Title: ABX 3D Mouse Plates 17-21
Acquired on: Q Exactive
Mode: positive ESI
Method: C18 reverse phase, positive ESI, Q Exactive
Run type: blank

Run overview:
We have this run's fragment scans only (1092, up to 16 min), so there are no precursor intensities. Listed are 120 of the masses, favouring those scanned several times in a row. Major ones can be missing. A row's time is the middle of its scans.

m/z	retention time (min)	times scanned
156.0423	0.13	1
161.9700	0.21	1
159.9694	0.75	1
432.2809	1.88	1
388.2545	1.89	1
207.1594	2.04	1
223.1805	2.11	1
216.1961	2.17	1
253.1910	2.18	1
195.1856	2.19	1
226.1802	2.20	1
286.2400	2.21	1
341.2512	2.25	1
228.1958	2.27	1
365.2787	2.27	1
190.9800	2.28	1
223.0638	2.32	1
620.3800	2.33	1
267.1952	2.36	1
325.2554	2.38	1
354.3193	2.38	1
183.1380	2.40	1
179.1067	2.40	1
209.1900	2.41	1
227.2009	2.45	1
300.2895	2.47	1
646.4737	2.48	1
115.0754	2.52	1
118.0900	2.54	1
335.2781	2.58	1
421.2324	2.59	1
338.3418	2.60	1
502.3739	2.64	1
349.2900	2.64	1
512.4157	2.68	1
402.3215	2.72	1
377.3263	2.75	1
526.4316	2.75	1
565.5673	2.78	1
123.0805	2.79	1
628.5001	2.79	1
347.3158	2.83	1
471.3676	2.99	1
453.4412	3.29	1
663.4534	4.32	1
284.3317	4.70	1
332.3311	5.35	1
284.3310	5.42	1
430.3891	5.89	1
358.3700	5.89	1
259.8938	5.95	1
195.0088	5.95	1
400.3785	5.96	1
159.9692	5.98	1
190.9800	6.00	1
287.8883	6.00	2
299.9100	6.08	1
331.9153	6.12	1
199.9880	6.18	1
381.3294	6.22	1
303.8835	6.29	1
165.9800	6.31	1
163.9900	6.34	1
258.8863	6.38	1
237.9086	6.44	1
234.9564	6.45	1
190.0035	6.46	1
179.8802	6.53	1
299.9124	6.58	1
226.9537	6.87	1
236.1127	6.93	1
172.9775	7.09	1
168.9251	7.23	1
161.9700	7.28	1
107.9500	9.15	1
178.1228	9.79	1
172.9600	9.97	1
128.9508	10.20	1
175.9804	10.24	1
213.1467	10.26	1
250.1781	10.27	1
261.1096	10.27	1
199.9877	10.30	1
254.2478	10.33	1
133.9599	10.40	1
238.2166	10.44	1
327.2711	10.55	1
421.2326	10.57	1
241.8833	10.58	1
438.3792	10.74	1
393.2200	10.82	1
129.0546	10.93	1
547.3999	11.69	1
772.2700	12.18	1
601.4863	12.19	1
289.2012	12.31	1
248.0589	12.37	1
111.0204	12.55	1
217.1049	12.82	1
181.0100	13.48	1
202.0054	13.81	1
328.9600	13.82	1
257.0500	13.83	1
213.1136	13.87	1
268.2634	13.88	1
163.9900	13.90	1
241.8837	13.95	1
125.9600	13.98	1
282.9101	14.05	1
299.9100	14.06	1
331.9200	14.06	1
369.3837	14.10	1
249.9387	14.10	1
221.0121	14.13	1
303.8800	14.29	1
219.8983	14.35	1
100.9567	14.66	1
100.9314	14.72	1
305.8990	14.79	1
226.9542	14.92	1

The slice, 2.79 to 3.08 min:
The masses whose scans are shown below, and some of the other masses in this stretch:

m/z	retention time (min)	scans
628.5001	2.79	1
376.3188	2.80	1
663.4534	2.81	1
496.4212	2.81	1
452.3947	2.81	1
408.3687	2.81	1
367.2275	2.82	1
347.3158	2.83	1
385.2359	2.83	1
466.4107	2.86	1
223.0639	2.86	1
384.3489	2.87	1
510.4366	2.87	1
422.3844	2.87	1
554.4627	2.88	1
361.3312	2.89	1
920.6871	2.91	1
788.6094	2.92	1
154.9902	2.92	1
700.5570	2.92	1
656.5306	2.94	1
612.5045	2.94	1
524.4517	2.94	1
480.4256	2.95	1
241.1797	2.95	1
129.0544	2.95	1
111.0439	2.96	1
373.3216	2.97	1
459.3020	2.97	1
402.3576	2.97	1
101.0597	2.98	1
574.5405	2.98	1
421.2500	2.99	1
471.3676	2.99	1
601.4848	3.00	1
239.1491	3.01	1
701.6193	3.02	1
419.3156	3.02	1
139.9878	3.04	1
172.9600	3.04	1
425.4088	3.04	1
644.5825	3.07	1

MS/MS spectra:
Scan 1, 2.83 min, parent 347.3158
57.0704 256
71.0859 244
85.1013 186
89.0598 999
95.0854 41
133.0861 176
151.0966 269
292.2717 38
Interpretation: Likely 2-[2-(2-tetradecoxyethoxy)ethoxy]ethanol, CCCCCCCCCCCCCCOCCOCCOCCO or a close isomer (C20H42O4, [M+H]+). Class: Organooxygen compounds.

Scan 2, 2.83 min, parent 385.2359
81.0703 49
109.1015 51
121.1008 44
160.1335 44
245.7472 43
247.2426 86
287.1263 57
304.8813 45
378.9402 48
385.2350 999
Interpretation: Best ion formula, uncertain: C22H34NaO4+.
Candidates for C22H34O4 [M+Na]+, with the chance of each:
21% Diheptyl phthalate, CCCCCCCOC(=O)c1ccccc1C(=O)OCCCCCCC
4% Diisoheptyl phthalate, CC(C)CCCCOC(=O)c1ccccc1C(=O)OCCCCC(C)C
75% none of these

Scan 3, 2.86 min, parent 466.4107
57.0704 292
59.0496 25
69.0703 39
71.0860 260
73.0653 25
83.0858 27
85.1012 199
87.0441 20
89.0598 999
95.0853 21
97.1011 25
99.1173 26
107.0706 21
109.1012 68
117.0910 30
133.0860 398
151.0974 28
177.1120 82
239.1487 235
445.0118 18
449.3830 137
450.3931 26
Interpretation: Mass differences fit NH3 to 449.3830. Tentatively CCCCCCCCCCCCCCCOCCOCCOCCOCCOCCO or a related isomer (C25H52O6, [M+NH4]+). Class: Organooxygen compounds.

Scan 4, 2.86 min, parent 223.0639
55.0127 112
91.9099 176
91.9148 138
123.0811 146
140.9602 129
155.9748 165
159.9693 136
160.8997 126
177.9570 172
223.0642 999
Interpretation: Likely inorganic or metal-containing ion. This scan alone may not settle the call.

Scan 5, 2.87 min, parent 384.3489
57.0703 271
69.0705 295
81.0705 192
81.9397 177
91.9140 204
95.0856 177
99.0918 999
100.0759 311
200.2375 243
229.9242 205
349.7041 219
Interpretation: No formula scored well. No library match.

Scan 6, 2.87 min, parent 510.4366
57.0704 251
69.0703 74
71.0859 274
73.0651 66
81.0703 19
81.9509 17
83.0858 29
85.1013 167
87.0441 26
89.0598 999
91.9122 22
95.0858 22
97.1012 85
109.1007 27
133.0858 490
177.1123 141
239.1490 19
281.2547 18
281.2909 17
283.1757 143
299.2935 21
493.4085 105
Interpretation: Mass differences fit NH3 to 493.4085. Fragments: 283.1757 C12H27O7+, 85.1013 C6H13+, 71.0859 C5H11+, 57.0704 C4H9+. Tentatively CCCCCCCCCCCCCCCOCCOCCOCCOCCOCCOCCO or a related isomer (C27H56O7, [M+NH4]+). Class: Organooxygen compounds.

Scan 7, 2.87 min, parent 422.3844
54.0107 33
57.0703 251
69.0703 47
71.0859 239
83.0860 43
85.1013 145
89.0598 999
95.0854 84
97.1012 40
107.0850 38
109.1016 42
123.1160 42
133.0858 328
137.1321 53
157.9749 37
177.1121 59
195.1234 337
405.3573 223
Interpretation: Mass differences fit NH3 to 405.3573. Tentatively 2-[2-[2-(2-pentadecoxyethoxy)ethoxy]ethoxy]ethanol, CCCCCCCCCCCCCCCOCCOCCOCCOCCO or a related isomer (C23H48O5, [M+NH4]+). Class: Organooxygen compounds.

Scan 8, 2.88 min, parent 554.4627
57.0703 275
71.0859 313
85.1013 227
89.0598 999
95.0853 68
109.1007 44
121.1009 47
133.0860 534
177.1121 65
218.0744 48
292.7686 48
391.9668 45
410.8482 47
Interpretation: Tentatively CCCCCCCCCCCCCCCOCCOCCOCCOCCOCCOCCOCCO or a related isomer (C29H60O8, [M+NH4]+). Class: Organooxygen compounds.

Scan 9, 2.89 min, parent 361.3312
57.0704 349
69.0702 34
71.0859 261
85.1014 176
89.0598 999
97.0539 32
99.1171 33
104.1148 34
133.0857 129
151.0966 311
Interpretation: Tentatively 2-[2-(2-pentadecoxyethoxy)ethoxy]ethanol, CCCCCCCCCCCCCCCOCCOCCOCCO or a related isomer (C21H44O4, [M+H]+). Class: Organooxygen compounds.

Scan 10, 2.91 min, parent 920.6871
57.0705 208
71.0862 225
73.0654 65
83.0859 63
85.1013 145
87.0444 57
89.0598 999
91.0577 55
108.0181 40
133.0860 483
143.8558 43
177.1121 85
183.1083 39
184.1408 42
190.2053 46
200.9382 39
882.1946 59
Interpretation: Assigned ions: 133.0860 C6H13O3+, 89.0598 C4H9O2+, 71.0862 C5H11+. Likely CCCCCCCCCCCCCCCCOCCOCCOCCOCCOCCOCCOCCOCCOCCOCCOCCOCCOCCOCCOCCO or a close isomer (C46H94O16, [M+NH4]+).

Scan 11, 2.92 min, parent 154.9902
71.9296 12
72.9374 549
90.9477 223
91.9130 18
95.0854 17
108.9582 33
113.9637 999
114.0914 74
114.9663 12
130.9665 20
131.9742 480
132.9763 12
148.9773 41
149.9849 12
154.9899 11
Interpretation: Likely inorganic or metal-containing ion.

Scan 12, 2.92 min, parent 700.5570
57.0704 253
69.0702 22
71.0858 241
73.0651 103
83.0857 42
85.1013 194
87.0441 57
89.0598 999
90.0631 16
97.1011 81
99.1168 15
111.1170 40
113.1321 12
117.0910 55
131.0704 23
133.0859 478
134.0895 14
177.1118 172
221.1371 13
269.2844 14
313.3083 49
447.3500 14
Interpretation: Assigned product ions: 133.0859 C6H13O3+, 89.0598 C4H9O2+, 71.0858 C5H11+, 57.0704 C4H9+. Tentatively CCCCCCCCCCCCCCCCOCCOCCOCCOCCOCCOCCOCCOCCOCCOCCO or a related isomer (C36H74O11, [M+NH4]+). Class: Organooxygen compounds.

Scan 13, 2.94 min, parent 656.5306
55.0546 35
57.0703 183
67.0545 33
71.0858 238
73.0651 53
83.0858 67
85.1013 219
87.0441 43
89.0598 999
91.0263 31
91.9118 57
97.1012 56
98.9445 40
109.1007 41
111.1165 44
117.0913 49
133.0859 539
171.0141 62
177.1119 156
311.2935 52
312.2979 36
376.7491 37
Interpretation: Tentatively CCCCCCCCCCCCCCCCOCCOCCOCCOCCOCCOCCOCCOCCOCCO or a related isomer (C34H70O10, [M+NH4]+). Class: Organooxygen compounds.

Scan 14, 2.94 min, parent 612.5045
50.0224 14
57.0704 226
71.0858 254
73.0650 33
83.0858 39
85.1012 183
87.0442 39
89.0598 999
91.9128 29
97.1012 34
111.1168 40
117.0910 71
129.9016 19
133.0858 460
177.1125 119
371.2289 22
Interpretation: Tentatively CCCCCCCCCCCCCCCCOCCOCCOCCOCCOCCOCCOCCOCCO or a related isomer (C32H66O9, [M+NH4]+). Class: Organooxygen compounds.

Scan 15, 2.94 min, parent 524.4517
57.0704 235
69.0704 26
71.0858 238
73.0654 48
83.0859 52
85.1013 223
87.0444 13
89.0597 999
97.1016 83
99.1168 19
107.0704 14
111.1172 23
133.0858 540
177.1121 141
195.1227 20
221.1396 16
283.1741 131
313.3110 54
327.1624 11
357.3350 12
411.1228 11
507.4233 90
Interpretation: Tentatively CCCCCCCCCCCCCCCCOCCOCCOCCOCCOCCOCCO or a related isomer (C28H58O7, [M+NH4]+). Class: Organooxygen compounds.

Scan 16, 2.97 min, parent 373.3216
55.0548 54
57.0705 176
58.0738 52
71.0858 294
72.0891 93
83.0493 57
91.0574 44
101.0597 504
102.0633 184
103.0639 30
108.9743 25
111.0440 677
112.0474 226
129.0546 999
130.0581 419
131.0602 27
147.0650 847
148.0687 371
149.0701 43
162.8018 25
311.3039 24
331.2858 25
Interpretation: No formula scored well. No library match.

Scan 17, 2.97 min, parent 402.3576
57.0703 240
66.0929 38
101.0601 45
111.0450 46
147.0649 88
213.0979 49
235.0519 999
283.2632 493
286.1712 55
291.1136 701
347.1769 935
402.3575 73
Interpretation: Ion formula C23H48NO4+; adduct and structure open. This ion alone may not settle the call. Much of the strong signal is not assigned to this ion.

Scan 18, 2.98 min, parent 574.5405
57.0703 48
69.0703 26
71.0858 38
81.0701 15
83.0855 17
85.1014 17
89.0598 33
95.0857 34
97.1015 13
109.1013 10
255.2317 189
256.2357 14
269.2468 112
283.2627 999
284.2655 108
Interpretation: Assigned product ions: 283.2627 C18H35O2+, 269.2468 C17H33O2+, 255.2317 C16H31O2+, 57.0703 C4H9+. Likely formula C34H68O5 ([M+NH4]+, ion C34H72NO5+). Class: Fatty Acyls.
Candidates for C34H68O5 [M+NH4]+, with the chance of each:
22% 2-[2-(2-tetradecoxyethoxy)ethoxy]ethyl tetradecanoate, CCCCCCCCCCCCCCOCCOCCOCCOC(=O)CCCCCCCCCCCCC
13% 2-[2-(2-dodecoxyethoxy)ethoxy]ethyl hexadecanoate, CCCCCCCCCCCCCCCC(=O)OCCOCCOCCOCCCCCCCCCCCC
9% CCCCCCCCCCCCCCCCCCCCCCCCCCCC(=O)OCCOCCOCCO (in silico)
56% none of these

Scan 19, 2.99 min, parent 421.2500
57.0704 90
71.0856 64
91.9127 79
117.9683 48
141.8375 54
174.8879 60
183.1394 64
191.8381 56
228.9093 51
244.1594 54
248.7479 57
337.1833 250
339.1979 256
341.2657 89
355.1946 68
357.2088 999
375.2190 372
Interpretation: No formula scored well. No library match.

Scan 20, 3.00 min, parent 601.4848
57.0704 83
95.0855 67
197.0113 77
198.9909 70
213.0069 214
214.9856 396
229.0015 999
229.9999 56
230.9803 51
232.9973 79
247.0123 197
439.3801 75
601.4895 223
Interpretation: No formula scored well. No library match.

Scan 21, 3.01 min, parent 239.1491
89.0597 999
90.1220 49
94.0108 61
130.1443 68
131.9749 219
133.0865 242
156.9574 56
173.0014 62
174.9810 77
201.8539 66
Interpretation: Tentatively pentaethylene glycol, OCCOCCOCCOCCOCCO (C10H22O6, [M+H]+).
Candidates for C10H22O6 [M+H]+, with the chance of each:
69% pentaethylene glycol, OCCOCCOCCOCCOCCO
31% none of these

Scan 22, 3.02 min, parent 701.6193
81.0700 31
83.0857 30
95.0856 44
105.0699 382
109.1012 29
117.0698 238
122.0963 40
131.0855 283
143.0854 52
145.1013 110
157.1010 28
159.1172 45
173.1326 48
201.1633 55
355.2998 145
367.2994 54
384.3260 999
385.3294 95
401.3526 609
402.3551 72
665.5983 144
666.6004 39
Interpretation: Mass differences fit 2 H2O to 665.5983. Assigned product ions: 401.3526 C26H45N2O+, 384.3260 C26H42NO+, 131.0855 C10H11+, 105.0699 C8H9+. Best ion formula, uncertain: C44H81N2O4+. Class: Fatty Acyls.
Candidates for C44H80N2O4 [M+H]+, with the chance of each:
37% CCCCCCC(O)CCCCCCCCCCC(=O)NCc1cccc(CNC(=O)CCCCCCCCCCC(O)CCCCCC)c1
63% none of these

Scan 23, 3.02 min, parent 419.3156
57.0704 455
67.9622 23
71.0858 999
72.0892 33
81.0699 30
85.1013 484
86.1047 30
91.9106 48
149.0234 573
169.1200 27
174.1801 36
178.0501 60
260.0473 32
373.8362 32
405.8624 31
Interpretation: Likely formula C26H42O4 ([M+H]+, ion C26H43O4+). Class: Benzene and substituted derivatives.

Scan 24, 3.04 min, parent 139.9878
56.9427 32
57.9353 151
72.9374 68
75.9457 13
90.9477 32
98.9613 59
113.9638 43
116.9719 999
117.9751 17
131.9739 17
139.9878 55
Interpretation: Likely inorganic or metal-containing ion.

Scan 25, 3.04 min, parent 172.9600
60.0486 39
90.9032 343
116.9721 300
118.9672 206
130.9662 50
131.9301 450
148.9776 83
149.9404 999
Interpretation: Likely inorganic or metal-containing ion.

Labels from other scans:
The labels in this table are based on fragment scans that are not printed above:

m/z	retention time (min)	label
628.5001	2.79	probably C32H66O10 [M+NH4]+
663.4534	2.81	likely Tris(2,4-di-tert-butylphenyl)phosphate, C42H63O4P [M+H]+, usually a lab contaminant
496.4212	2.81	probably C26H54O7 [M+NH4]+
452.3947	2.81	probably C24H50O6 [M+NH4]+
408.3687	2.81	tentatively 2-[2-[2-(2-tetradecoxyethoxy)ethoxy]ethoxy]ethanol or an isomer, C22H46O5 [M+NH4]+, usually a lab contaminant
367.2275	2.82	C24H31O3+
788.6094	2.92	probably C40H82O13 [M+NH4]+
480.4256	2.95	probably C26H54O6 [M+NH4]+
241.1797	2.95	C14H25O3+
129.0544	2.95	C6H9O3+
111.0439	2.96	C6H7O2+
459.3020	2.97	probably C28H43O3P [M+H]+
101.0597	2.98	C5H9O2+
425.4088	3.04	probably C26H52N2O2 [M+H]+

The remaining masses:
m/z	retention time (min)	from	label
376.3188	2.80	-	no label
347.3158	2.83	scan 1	likely 2-[2-(2-tetradecoxyethoxy)ethoxy]ethanol or an isomer, C20H42O4 [M+H]+, usually a lab contaminant
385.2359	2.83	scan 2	tentatively C22H34NaO4+
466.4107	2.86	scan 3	tentatively CCCCCCCCCCCCCCCOCCOCCOCCOCCOCCO or an isomer, C25H52O6 [M+NH4]+, usually a lab contaminant
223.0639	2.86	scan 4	probably an inorganic or metal-containing ion
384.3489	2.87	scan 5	no label
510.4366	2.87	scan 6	tentatively CCCCCCCCCCCCCCCOCCOCCOCCOCCOCCOCCO or an isomer, C27H56O7 [M+NH4]+, usually a lab contaminant
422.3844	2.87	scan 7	tentatively 2-[2-[2-(2-pentadecoxyethoxy)ethoxy]ethoxy]ethanol or an isomer, C23H48O5 [M+NH4]+, usually a lab contaminant
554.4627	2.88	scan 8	tentatively CCCCCCCCCCCCCCCOCCOCCOCCOCCOCCOCCOCCO or an isomer, C29H60O8 [M+NH4]+, usually a lab contaminant
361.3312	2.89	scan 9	tentatively 2-[2-(2-pentadecoxyethoxy)ethoxy]ethanol or an isomer, C21H44O4 [M+H]+, usually a lab contaminant
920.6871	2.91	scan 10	likely CCCCCCCCCCCCCCCCOCCOCCOCCOCCOCCOCCOCCOCCOCCOCCOCCOCCOCCOCCOCCO or an isomer, C46H94O16 [M+NH4]+, usually a lab contaminant
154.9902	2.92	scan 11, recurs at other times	probably an inorganic or metal-containing ion (perhaps background, or a peak's tail)
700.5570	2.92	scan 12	tentatively CCCCCCCCCCCCCCCCOCCOCCOCCOCCOCCOCCOCCOCCOCCOCCO or an isomer, C36H74O11 [M+NH4]+, usually a lab contaminant
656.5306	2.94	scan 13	tentatively CCCCCCCCCCCCCCCCOCCOCCOCCOCCOCCOCCOCCOCCOCCO or an isomer, C34H70O10 [M+NH4]+, usually a lab contaminant
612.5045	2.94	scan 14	tentatively CCCCCCCCCCCCCCCCOCCOCCOCCOCCOCCOCCOCCOCCO or an isomer, C32H66O9 [M+NH4]+, usually a lab contaminant
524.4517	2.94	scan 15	tentatively CCCCCCCCCCCCCCCCOCCOCCOCCOCCOCCOCCO or an isomer, C28H58O7 [M+NH4]+, usually a lab contaminant
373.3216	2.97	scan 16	no label
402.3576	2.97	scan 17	probably C23H48NO4+ (the spectrum may be mixed)
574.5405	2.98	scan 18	probably C34H68O5 [M+NH4]+
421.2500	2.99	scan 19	no label
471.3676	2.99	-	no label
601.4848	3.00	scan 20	no label
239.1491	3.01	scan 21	tentatively pentaethylene glycol, C10H22O6 [M+H]+, usually a lab contaminant
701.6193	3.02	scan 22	tentatively C44H81N2O4+
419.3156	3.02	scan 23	probably C26H42O4 [M+H]+
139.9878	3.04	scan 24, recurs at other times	probably an inorganic or metal-containing ion (perhaps background, or a peak's tail)
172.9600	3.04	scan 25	probably an inorganic or metal-containing ion
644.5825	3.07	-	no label